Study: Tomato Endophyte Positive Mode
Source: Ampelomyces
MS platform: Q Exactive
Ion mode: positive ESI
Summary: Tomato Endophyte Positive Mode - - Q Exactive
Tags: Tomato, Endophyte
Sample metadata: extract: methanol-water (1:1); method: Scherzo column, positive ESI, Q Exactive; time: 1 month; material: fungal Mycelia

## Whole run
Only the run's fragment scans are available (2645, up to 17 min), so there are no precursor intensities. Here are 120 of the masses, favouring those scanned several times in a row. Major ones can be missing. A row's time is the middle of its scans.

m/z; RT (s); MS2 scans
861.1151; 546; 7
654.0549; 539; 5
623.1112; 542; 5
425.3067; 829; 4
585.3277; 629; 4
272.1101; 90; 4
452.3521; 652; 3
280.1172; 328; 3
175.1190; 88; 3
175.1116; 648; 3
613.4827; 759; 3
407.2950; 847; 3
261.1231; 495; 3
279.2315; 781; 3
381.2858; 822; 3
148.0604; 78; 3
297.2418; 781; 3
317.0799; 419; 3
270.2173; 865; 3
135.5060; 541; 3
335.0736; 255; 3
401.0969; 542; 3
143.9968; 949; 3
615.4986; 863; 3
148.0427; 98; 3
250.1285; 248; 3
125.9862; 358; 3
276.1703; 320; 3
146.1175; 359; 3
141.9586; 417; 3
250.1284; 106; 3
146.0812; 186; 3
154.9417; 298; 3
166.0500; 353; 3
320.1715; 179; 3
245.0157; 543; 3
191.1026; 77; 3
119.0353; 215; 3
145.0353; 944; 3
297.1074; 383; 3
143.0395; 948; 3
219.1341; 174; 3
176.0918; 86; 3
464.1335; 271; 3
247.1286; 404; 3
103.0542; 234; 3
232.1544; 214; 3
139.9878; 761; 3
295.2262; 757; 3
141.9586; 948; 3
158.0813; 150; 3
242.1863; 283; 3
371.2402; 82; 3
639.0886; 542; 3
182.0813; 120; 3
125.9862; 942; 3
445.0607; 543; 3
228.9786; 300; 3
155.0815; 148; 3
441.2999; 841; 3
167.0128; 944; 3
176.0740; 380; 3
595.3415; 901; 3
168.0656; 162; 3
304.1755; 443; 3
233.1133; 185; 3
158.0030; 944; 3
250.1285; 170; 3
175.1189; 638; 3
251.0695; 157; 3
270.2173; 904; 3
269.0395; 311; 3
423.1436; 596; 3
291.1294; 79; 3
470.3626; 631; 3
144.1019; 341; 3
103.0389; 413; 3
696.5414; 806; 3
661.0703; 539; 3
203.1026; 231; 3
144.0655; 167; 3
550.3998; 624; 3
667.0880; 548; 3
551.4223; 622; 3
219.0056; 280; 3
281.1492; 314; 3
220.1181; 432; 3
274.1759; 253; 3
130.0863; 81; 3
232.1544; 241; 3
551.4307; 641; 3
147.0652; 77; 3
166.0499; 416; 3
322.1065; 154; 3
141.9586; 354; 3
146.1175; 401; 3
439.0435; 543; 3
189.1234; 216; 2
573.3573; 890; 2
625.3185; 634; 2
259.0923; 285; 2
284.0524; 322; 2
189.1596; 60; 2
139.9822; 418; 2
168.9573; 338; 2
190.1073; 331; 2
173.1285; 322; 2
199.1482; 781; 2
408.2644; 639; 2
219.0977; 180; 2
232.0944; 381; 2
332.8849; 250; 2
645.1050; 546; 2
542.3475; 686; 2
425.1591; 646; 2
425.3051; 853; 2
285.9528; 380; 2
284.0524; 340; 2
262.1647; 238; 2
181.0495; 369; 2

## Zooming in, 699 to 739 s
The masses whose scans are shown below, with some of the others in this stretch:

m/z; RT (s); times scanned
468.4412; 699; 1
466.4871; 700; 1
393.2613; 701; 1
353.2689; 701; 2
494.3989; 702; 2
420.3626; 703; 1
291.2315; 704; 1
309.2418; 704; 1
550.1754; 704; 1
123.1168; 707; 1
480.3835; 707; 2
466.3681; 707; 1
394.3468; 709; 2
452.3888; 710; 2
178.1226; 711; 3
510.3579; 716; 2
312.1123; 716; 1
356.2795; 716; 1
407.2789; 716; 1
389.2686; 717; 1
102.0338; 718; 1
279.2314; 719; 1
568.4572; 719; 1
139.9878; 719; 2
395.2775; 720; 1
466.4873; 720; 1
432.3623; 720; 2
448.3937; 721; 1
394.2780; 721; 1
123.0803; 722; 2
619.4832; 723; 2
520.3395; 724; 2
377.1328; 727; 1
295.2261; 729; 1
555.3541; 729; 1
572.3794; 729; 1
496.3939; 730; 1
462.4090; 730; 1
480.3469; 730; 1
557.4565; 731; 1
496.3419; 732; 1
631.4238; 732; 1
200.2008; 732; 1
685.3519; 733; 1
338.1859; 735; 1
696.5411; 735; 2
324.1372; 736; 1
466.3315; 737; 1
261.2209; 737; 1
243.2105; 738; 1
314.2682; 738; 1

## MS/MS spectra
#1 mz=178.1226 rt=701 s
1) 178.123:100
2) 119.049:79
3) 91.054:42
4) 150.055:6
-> Composition C11H16NO+; not identified further. Confidence 1.00.
Fragment ions: m/z 178.123 precursor; m/z 119.049 C8H7O+ loss of C3H9N; m/z 91.054 C7H7+ loss of C4H9NO
Chance of each structure for C11H16NO [M]+: [(E)-2-(4-hydroxyphenyl)ethenyl]-trimethylazanium, C[N+](C)(C)C=Cc1ccc(O)cc1: 12%; trimethyl(phenacyl)azanium, C[N+](C)(C)CC(=O)c1ccccc1: 10%; trimethyl-(4-methylbenzoyl)azanium, Cc1ccc(C(=O)[N+](C)(C)C)cc1: 6%; (2-formylphenyl)methyl-trimethylazanium, C[N+](C)(C)Cc1ccccc1C=O: 5%; none of these: 67%

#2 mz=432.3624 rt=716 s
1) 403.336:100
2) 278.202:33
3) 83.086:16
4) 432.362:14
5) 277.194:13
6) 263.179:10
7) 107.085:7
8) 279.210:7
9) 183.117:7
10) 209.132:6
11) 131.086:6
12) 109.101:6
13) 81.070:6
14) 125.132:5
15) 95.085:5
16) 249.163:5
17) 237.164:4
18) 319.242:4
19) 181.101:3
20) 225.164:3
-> Ion formula probably C31H46N+. This ion alone may not settle the call. Confidence 0.70.
Fragment ions: m/z 432.362 precursor; m/z 403.336 C30H43+ loss of CH3N; m/z 279.210 C21H27+ loss of C10H19N; m/z 278.202 C21H26+•; m/z 277.194 C21H25+ loss of C10H21N; m/z 263.179 C20H23+ loss of C11H23N; m/z 249.163 C19H21+ loss of C12H25N; m/z 237.164 C18H21+ loss of C13H25N; m/z 209.132 C16H17+; m/z 183.117 C14H15+; m/z 131.086 C10H11+; m/z 125.132 C9H17+; m/z 109.101 C8H13+; m/z 107.085 C8H11+; m/z 95.085 C7H11+; m/z 83.086 C6H11+; m/z 81.070 C6H9+

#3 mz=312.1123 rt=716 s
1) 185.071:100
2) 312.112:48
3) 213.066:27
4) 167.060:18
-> Ion C20H14N3O+, likely [M+H]+ of C20H13N3O; structure open. Confidence 0.99.
Fragment ions: m/z 312.112 precursor; m/z 185.071 C11H9N2O+ loss of C9H5N; m/z 167.060 C11H7N2+ loss of C9H7NO
Chance of each structure for C20H13N3O [M+H]+: (1H-Indol-3-yl)(9H-pyrido[3,4-b]indol-1-yl)methanone, O=C(c1c[nH]c2ccccc12)c1nccc2c1[nH]c1ccccc12: 16%; Marinoquinoline F, O=C(c1c[nH]c2ccccc12)c1nc2ccccc2c2cc[nH]c12: 10%; none of these: 74%

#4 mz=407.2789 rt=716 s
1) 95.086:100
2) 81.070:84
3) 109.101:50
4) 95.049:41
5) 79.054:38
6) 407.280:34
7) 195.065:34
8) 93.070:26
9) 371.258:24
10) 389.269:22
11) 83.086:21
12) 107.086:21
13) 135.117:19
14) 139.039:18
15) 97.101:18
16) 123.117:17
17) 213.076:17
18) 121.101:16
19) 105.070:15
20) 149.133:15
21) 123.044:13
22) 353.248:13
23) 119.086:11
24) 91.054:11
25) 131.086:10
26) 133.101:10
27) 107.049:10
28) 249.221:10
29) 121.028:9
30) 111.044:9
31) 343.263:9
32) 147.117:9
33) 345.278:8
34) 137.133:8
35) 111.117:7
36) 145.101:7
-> Ion formula probably C24H39O5+. Confidence 0.78.
Fragment ions: m/z 407.280 precursor; m/z 389.269 C24H37O4+ loss of H2O; m/z 371.258 C24H35O3+ loss of 2 H2O; m/z 353.248 C24H33O2+ loss of 3 H2O; m/z 345.278 C23H37O2+ loss of CH2O3; m/z 343.263 C23H35O2+ loss of CH2O2 + H2O; m/z 249.221 C17H29O+ loss of C7H10O4; m/z 213.076 C10H13O5+ loss of C14H26; m/z 195.065 C10H11O4+; m/z 149.133 C11H17+; m/z 147.117 C11H15+; m/z 145.101 C11H13+; m/z 139.039 C7H7O3+; m/z 137.133 C10H17+; m/z 135.117 C10H15+; m/z 133.101 C10H13+; m/z 131.086 C10H11+; m/z 123.117 C9H15+; m/z 123.044 C7H7O2+; m/z 121.101 C9H13+; m/z 121.028 C7H5O2+; m/z 119.086 C9H11+; m/z 111.117 C8H15+; m/z 111.044 C6H7O2+; m/z 109.101 C8H13+; m/z 107.086 C8H11+; m/z 107.049 C7H7O+; m/z 105.070 C8H9+; m/z 97.101 C7H13+; m/z 95.086 C7H11+; m/z 95.049 C6H7O+; m/z 93.070 C7H9+; m/z 91.054 C7H7+; m/z 83.086 C6H11+; m/z 81.070 C6H9+; m/z 79.054 C6H7+

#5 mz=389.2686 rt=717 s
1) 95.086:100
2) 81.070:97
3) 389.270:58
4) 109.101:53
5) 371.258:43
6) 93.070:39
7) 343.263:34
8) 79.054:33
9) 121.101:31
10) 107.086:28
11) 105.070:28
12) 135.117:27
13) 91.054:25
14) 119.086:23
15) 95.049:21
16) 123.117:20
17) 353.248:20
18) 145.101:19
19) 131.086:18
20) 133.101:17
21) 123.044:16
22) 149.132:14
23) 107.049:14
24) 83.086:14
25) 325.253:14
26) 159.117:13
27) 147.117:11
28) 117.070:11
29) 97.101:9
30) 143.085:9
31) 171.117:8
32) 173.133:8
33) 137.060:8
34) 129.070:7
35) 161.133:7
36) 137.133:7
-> Composition C24H37O4+; not identified further. Confidence 1.00.
Fragment ions: m/z 389.270 precursor; m/z 371.258 C24H35O3+ loss of H2O; m/z 353.248 C24H33O2+ loss of 2 H2O; m/z 343.263 C23H35O2+ loss of CH2O2; m/z 325.253 C23H33O+ loss of CH2O2 + H2O; m/z 173.133 C13H17+; m/z 171.117 C13H15+; m/z 161.133 C12H17+; m/z 159.117 C12H15+; m/z 149.132 C11H17+; m/z 147.117 C11H15+; m/z 145.101 C11H13+; m/z 143.085 C11H11+; m/z 137.133 C10H17+; m/z 137.060 C8H9O2+; m/z 135.117 C10H15+; m/z 133.101 C10H13+; m/z 131.086 C10H11+; m/z 129.070 C10H9+; m/z 123.117 C9H15+; m/z 123.044 C7H7O2+; m/z 121.101 C9H13+; m/z 119.086 C9H11+; m/z 117.070 C9H9+; m/z 109.101 C8H13+; m/z 107.086 C8H11+; m/z 107.049 C7H7O+; m/z 105.070 C8H9+; m/z 97.101 C7H13+; m/z 95.086 C7H11+; m/z 95.049 C6H7O+; m/z 93.070 C7H9+; m/z 91.054 C7H7+; m/z 83.086 C6H11+; m/z 81.070 C6H9+; m/z 79.054 C6H7+

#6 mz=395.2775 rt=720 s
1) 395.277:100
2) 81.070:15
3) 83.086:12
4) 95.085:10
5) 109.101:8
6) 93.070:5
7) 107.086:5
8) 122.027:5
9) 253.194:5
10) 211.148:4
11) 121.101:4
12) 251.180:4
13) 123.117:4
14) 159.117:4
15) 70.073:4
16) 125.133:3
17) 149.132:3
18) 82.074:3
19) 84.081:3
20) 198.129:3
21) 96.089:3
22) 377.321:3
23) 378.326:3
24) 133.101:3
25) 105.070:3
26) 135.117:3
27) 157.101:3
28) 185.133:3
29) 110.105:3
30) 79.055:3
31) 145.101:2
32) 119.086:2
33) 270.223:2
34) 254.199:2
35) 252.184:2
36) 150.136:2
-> Low-mass fragments fit 159.117 C12H15+, 157.101 C12H13+, 149.132 C11H17+, 145.101 C11H13+, 135.117 C10H15+, 133.101 C10H13+, 125.133 C9H17+, 123.117 C9H15+, 121.101 C9H13+, 119.086 C9H11+, 109.101 C8H13+, 107.086 C8H11+, 105.070 C8H9+, 95.085 C7H11+, 93.070 C7H9+, 84.081 C5H10N+, 83.086 C6H11+, 81.070 C6H9+, 79.055 C6H7+.

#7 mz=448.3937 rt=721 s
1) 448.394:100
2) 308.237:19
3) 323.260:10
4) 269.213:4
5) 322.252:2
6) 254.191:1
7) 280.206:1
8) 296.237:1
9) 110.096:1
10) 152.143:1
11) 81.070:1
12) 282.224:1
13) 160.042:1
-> Formula candidates: C32H50N+ 0.89. Assuming C32H50N+: fragment formulas: 322.252 C23H32N+, 308.237 C22H30N+, 296.237 C21H30N+, 280.206 C20H26N+, 254.191 C18H24N+, 152.143 C10H18N+, 110.096 C7H12N+, 81.070 C6H9+.

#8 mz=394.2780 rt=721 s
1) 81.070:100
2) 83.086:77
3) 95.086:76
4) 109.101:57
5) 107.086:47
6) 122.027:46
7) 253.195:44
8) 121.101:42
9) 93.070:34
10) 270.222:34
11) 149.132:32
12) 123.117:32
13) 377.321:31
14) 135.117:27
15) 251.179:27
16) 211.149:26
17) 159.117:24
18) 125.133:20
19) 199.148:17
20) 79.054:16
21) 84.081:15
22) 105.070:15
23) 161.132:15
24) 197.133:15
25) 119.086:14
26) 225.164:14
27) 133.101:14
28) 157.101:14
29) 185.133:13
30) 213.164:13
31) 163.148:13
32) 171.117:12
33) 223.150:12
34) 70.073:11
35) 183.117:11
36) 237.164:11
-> Ion formula probably C23H40NO2S+. Confidence 0.52.
Fragment ions: m/z 270.222 C19H28N+; m/z 213.164 C16H21+; m/z 211.149 C16H19+; m/z 199.148 C15H19+; m/z 197.133 C15H17+; m/z 185.133 C14H17+; m/z 183.117 C14H15+; m/z 171.117 C13H15+; m/z 163.148 C12H19+; m/z 161.132 C12H17+; m/z 159.117 C12H15+; m/z 157.101 C12H13+; m/z 149.132 C11H17+; m/z 135.117 C10H15+; m/z 133.101 C10H13+; m/z 125.133 C9H17+; m/z 123.117 C9H15+; m/z 122.027 C3H8NO2S+; m/z 121.101 C9H13+; m/z 119.086 C9H11+; m/z 109.101 C8H13+; m/z 107.086 C8H11+; m/z 105.070 C8H9+; m/z 95.086 C7H11+; m/z 93.070 C7H9+; m/z 84.081 C5H10N+; m/z 83.086 C6H11+; m/z 81.070 C6H9+; m/z 79.054 C6H7+
Chance of each structure for C23H39NO2S [M+H]+: S-geranylgeranyl-cysteine, CC(C)=CCCC(C)=CCCC(C)=CCCC(C)=CCSCC(N)C(=O)O: 45%; none of these: 55%

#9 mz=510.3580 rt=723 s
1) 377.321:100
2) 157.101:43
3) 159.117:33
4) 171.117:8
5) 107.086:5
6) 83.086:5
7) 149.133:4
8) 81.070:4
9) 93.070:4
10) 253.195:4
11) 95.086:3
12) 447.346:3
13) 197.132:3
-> Ion formula probably C32H48NO4+. Confidence 0.88.
Fragment ions: m/z 377.321 C28H41+ loss of C4H7NO4; m/z 171.117 C13H15+; m/z 159.117 C12H15+; m/z 157.101 C12H13+; m/z 149.133 C11H17+; m/z 107.086 C8H11+; m/z 83.086 C6H11+

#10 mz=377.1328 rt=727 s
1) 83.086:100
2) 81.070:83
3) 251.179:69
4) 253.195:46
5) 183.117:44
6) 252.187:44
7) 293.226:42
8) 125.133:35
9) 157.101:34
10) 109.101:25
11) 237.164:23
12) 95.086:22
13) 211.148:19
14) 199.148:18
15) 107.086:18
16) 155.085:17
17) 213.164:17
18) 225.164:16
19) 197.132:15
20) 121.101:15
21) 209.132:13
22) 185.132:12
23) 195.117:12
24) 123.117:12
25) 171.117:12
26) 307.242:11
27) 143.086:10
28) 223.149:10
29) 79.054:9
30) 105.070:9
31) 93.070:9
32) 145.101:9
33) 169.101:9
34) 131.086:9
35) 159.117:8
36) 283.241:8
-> Low-mass fragments fit 171.117 C13H15+, 169.101 C13H13+, 159.117 C12H15+, 157.101 C12H13+, 155.085 C12H11+, 145.101 C11H13+, 143.086 C11H11+, 131.086 C10H11+, 125.133 C9H17+, 123.117 C9H15+, 121.101 C9H13+, 109.101 C8H13+, 107.086 C8H11+, 105.070 C8H9+, 95.086 C7H11+, 93.070 C7H9+, 83.086 C6H11+, 81.070 C6H9+, 79.054 C6H7+. Formula candidates: C21H26ClO2S+ 0.28.

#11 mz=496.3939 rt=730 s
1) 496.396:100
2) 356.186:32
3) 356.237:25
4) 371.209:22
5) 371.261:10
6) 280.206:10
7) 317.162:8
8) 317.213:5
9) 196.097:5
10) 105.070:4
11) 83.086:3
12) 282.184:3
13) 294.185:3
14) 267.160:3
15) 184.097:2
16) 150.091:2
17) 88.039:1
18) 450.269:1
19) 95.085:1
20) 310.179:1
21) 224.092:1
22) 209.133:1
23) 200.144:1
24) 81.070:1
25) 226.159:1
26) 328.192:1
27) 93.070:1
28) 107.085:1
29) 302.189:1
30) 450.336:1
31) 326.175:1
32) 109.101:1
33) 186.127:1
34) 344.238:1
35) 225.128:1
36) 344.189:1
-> Low-mass fragments fit 105.070 C8H9+, 83.086 C6H11+.

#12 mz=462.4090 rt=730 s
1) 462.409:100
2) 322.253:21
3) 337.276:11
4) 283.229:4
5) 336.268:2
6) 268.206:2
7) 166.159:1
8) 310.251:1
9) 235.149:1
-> Ion formula probably C33H52N+. Confidence 0.60.
Fragment ions: m/z 462.409 precursor; m/z 337.276 C24H35N+•; m/z 336.268 C24H34N+ loss of C9H18; m/z 322.253 C23H32N+ loss of C10H20; m/z 283.229 C20H29N+•; m/z 268.206 C19H26N+ loss of C14H26; m/z 166.159 C11H20N+

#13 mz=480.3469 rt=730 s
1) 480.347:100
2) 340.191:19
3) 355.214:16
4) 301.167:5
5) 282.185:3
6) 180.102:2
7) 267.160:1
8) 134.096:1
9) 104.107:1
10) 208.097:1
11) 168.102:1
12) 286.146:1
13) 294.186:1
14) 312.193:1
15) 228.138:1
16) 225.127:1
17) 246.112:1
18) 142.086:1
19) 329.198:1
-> Ion formula probably C31H46NO3+. Confidence 0.53.
Fragment ions: m/z 480.347 precursor; m/z 355.214 C22H29NO3+•; m/z 340.191 C21H26NO3+ loss of C10H20; m/z 301.167 C18H23NO3+•; m/z 282.185 C19H24NO+ loss of C12H22O2; m/z 208.097 C11H14NO3+; m/z 180.102 C10H14NO2+; m/z 168.102 C9H14NO2+; m/z 134.096 C9H12N+; m/z 104.107 C5H14NO+

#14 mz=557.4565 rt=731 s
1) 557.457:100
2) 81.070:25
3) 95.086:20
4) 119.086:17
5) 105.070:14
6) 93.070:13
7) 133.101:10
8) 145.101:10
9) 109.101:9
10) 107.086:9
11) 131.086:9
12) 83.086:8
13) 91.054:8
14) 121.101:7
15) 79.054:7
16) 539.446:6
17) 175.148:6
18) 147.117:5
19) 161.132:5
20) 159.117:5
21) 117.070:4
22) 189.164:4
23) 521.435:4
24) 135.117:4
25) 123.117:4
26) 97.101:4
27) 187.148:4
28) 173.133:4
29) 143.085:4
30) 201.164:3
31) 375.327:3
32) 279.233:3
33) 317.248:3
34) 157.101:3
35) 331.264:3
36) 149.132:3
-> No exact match. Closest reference: DG 36:6 ([M+H]+ 613.4827), shifted by -56.0262 (-C3H4O). Ion C36H61O4+, neutral C36H60O4. The link is tentative.
Fragment ions: m/z 557.457 precursor; m/z 279.233 C18H31O2+; m/z 201.164 C15H21+; m/z 189.164 C14H21+; m/z 187.148 C14H19+; m/z 175.148 C13H19+; m/z 173.133 C13H17+; m/z 161.132 C12H17+; m/z 159.117 C12H15+; m/z 157.101 C12H13+; m/z 149.132 C11H17+; m/z 147.117 C11H15+; m/z 145.101 C11H13+; m/z 143.085 C11H11+; m/z 135.117 C10H15+; m/z 133.101 C10H13+; m/z 131.086 C10H11+; m/z 123.117 C9H15+; m/z 121.101 C9H13+; m/z 119.086 C9H11+; m/z 117.070 C9H9+; m/z 109.101 C8H13+; m/z 107.086 C8H11+; m/z 105.070 C8H9+; m/z 97.101 C7H13+; m/z 95.086 C7H11+; m/z 93.070 C7H9+; m/z 91.054 C7H7+; m/z 83.086 C6H11+; m/z 81.070 C6H9+; m/z 79.054 C6H7+

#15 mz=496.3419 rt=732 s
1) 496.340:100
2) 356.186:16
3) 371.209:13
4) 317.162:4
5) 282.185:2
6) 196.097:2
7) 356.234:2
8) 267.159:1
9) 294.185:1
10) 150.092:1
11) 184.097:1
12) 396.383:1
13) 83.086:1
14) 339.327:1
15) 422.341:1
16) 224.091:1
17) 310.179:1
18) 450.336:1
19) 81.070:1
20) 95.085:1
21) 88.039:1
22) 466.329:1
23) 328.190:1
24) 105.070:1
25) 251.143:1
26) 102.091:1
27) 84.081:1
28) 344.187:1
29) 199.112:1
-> Formula C31H45NO4 ([M+H]+), rings plus double bonds: 10. No structure assigned.
Fragment ions: m/z 496.340 precursor; m/z 450.336 C30H44NO2+ loss of CH2O2; m/z 422.341 C29H44NO+ loss of C2H2O3; m/z 371.209 C22H29NO4+•; m/z 356.234 C23H32O3+•; m/z 356.186 C21H26NO4+ loss of C10H20; m/z 317.162 C18H23NO4+•; m/z 310.179 C20H24NO2+ loss of C11H22O2; m/z 294.185 C20H24NO+; m/z 282.185 C19H24NO+; m/z 267.159 C15H23O4+; m/z 224.091 C11H14NO4+; m/z 196.097 C10H14NO3+; m/z 184.097 C9H14NO3+; m/z 150.092 C9H12NO+; m/z 95.085 C7H11+; m/z 83.086 C6H11+; m/z 81.070 C6H9+

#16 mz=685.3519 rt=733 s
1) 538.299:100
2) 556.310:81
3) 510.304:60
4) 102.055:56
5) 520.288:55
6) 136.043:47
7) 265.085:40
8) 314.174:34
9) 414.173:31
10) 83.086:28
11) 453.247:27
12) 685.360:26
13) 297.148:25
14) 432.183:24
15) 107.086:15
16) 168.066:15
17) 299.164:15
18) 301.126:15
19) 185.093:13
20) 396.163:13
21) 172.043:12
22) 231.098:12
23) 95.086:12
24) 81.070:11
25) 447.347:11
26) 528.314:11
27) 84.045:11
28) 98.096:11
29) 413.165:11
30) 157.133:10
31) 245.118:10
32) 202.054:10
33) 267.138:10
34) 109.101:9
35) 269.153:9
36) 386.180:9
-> Precursor loses C5H7NO3 to 556.310. Low-mass fragments fit 168.066 C8H10NO3+, 157.133 C8H17N2O+, 109.101 C8H13+, 107.086 C8H11+, 102.055 C4H8NO2+, 98.096 C6H12N+, 95.086 C7H11+, 84.045 C4H6NO+, 83.086 C6H11+, 81.070 C6H9+. Formula candidates: C37H53N2O8S+ 0.15.

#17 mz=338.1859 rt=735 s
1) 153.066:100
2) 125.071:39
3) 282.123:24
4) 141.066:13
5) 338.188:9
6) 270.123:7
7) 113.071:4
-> Ion C20H24N3O2+, likely [M+H]+ of C20H23N3O2; structure open. Confidence 0.79.
Fragment ions: m/z 338.188 precursor; m/z 282.123 C16H16N3O2+ loss of C4H8; m/z 270.123 C15H16N3O2+ loss of C5H8; m/z 153.066 C7H9N2O2+ loss of C13H15N; m/z 141.066 C6H9N2O2+ loss of C14H15N; m/z 125.071 C6H9N2O+
Chance of each structure for C20H23N3O2 [M+H]+: Astepyrazinol A, COc1nc(C)c(=O)[nH]c1Cc1c[nH]c2c(CC=C(C)C)cccc12: 50%; none of these: 50%

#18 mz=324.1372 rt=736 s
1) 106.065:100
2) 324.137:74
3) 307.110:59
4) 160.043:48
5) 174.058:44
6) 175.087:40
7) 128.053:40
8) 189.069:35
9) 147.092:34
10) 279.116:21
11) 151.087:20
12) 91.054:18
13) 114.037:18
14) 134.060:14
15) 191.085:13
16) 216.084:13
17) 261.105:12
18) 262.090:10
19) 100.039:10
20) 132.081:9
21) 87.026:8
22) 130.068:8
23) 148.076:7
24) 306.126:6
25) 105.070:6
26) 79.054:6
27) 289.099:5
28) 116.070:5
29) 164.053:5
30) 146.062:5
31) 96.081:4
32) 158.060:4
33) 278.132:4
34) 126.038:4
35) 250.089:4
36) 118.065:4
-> Tentatively CC1(C)SC(CNC(=O)C(N)c2ccccc2)NC1C(=O)O or a related isomer (C15H21N3O3S, [M+H]+). Confidence 0.53. Likely class: Carboxylic acids and derivatives.
Fragment ions: m/z 324.137 precursor; m/z 307.110 C15H19N2O3S+ loss of NH3; m/z 306.126 C15H20N3O2S+ loss of H2O; m/z 289.099 C15H17N2O2S+ loss of H2O + NH3; m/z 279.116 C14H19N2O2S+ loss of CH3NO; m/z 278.132 C14H20N3OS+ loss of CH2O2; m/z 262.090 C14H16NO2S+ loss of CH6N2O; m/z 261.105 C14H17N2OS+ loss of CH5NO2; m/z 216.084 C13H14NS+ loss of C2H8N2O3; m/z 191.085 C7H15N2O2S+ loss of C8H7NO; m/z 189.069 C7H13N2O2S+ loss of C8H9NO; m/z 175.087 C10H11N2O+ loss of C5H11NO2S; m/z 174.058 C7H12NO2S+ loss of C8H10N2O; m/z 164.053 C9H10NS+ loss of C6H12N2O3; m/z 160.043 C6H10NO2S+ loss of C9H12N2O; m/z 158.060 C10H8NO+ loss of C5H14N2O2S; m/z 151.087 C8H11N2O+ loss of C7H11NO2S; m/z 148.076 C9H10NO+ loss of C6H12N2O2S; m/z 147.092 C9H11N2+ loss of C6H11NO3S; m/z 134.060 C8H8NO+ loss of C7H14N2O2S; m/z 132.081 C9H10N+ loss of C6H12N2O3S; m/z 130.068 C6H12NS+ loss of C9H10N2O3; m/z 128.053 C6H10NS+ loss of C9H12N2O3; m/z 126.038 C6H8NS+ loss of C9H14N2O3; m/z 116.070 C5H10NO2+; m/z 114.037 C5H8NS+; m/z 106.065 C7H8N+; m/z 105.070 C8H9+; m/z 100.039 C4H6NO2+; m/z 96.081 C6H10N+; m/z 91.054 C7H7+; m/z 87.026 C4H7S+; m/z 79.054 C6H7+
Chance of each structure for C15H21N3O3S [M+H]+: CC1(C)SC(CNC(=O)C(N)c2ccccc2)NC1C(=O)O: 41%; none of these: 59%

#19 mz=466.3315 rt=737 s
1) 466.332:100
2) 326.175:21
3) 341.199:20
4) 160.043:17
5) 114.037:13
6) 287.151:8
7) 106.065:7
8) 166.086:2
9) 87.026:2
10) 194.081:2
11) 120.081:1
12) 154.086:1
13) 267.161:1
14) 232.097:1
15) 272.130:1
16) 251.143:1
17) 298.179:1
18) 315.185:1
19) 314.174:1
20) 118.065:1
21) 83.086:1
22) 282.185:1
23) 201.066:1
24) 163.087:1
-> Low-mass fragments fit 154.086 C8H12NO2+, 120.081 C8H10N+, 106.065 C7H8N+.

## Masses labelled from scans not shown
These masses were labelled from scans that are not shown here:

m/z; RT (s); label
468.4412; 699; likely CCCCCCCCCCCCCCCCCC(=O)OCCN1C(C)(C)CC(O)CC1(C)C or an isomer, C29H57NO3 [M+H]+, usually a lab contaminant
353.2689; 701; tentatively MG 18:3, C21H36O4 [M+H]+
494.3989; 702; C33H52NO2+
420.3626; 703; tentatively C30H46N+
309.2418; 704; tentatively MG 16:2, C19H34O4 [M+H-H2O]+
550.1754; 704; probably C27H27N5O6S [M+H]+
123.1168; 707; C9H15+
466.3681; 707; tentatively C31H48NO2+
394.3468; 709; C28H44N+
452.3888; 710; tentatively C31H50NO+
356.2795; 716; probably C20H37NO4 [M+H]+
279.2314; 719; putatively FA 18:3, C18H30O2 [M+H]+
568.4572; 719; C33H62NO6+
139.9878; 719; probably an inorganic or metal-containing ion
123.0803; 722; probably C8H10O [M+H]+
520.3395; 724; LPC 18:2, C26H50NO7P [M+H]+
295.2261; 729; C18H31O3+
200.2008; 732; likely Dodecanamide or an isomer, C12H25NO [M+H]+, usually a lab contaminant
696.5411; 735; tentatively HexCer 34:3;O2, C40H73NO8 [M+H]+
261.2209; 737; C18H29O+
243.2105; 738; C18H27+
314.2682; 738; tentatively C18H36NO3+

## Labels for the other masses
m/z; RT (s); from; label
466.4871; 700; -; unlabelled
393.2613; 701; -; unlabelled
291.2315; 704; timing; probably [M+H-2H2O]+ of the molecule that gives 309.2418 (tentatively MG 16:2)
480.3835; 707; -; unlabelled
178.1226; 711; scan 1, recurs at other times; C11H16NO+ (perhaps background, or a peak's tail)
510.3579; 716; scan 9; tentatively C32H48NO4+
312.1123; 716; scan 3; probably C20H13N3O [M+H]+
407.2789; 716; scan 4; tentatively C24H39O5+
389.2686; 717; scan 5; C24H37O4+
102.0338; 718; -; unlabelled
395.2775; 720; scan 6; unlabelled
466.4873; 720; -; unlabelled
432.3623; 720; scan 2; tentatively C31H46N+
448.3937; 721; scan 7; unlabelled
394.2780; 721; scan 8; tentatively C23H40NO2S+
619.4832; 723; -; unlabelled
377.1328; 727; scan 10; unlabelled
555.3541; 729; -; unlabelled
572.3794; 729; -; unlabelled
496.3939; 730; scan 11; unlabelled
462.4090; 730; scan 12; tentatively C33H52N+
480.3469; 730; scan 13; tentatively C31H46NO3+
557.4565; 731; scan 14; probably C36H60O4 [M+H]+
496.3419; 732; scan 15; probably C31H45NO4 [M+H]+
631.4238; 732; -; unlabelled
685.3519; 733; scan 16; unlabelled
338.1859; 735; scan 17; probably C20H23N3O2 [M+H]+
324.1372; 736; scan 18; tentatively CC1(C)SC(CNC(=O)C(N)c2ccccc2)NC1C(=O)O or an isomer, C15H21N3O3S [M+H]+
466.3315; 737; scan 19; unlabelled

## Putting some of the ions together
- At 704 s, 2 masses probably come from one molecule, tentatively MG 16:2 (C19H34O4): 309.2418 [M+H-H2O]+ and 291.2315 [M+H-2H2O]+.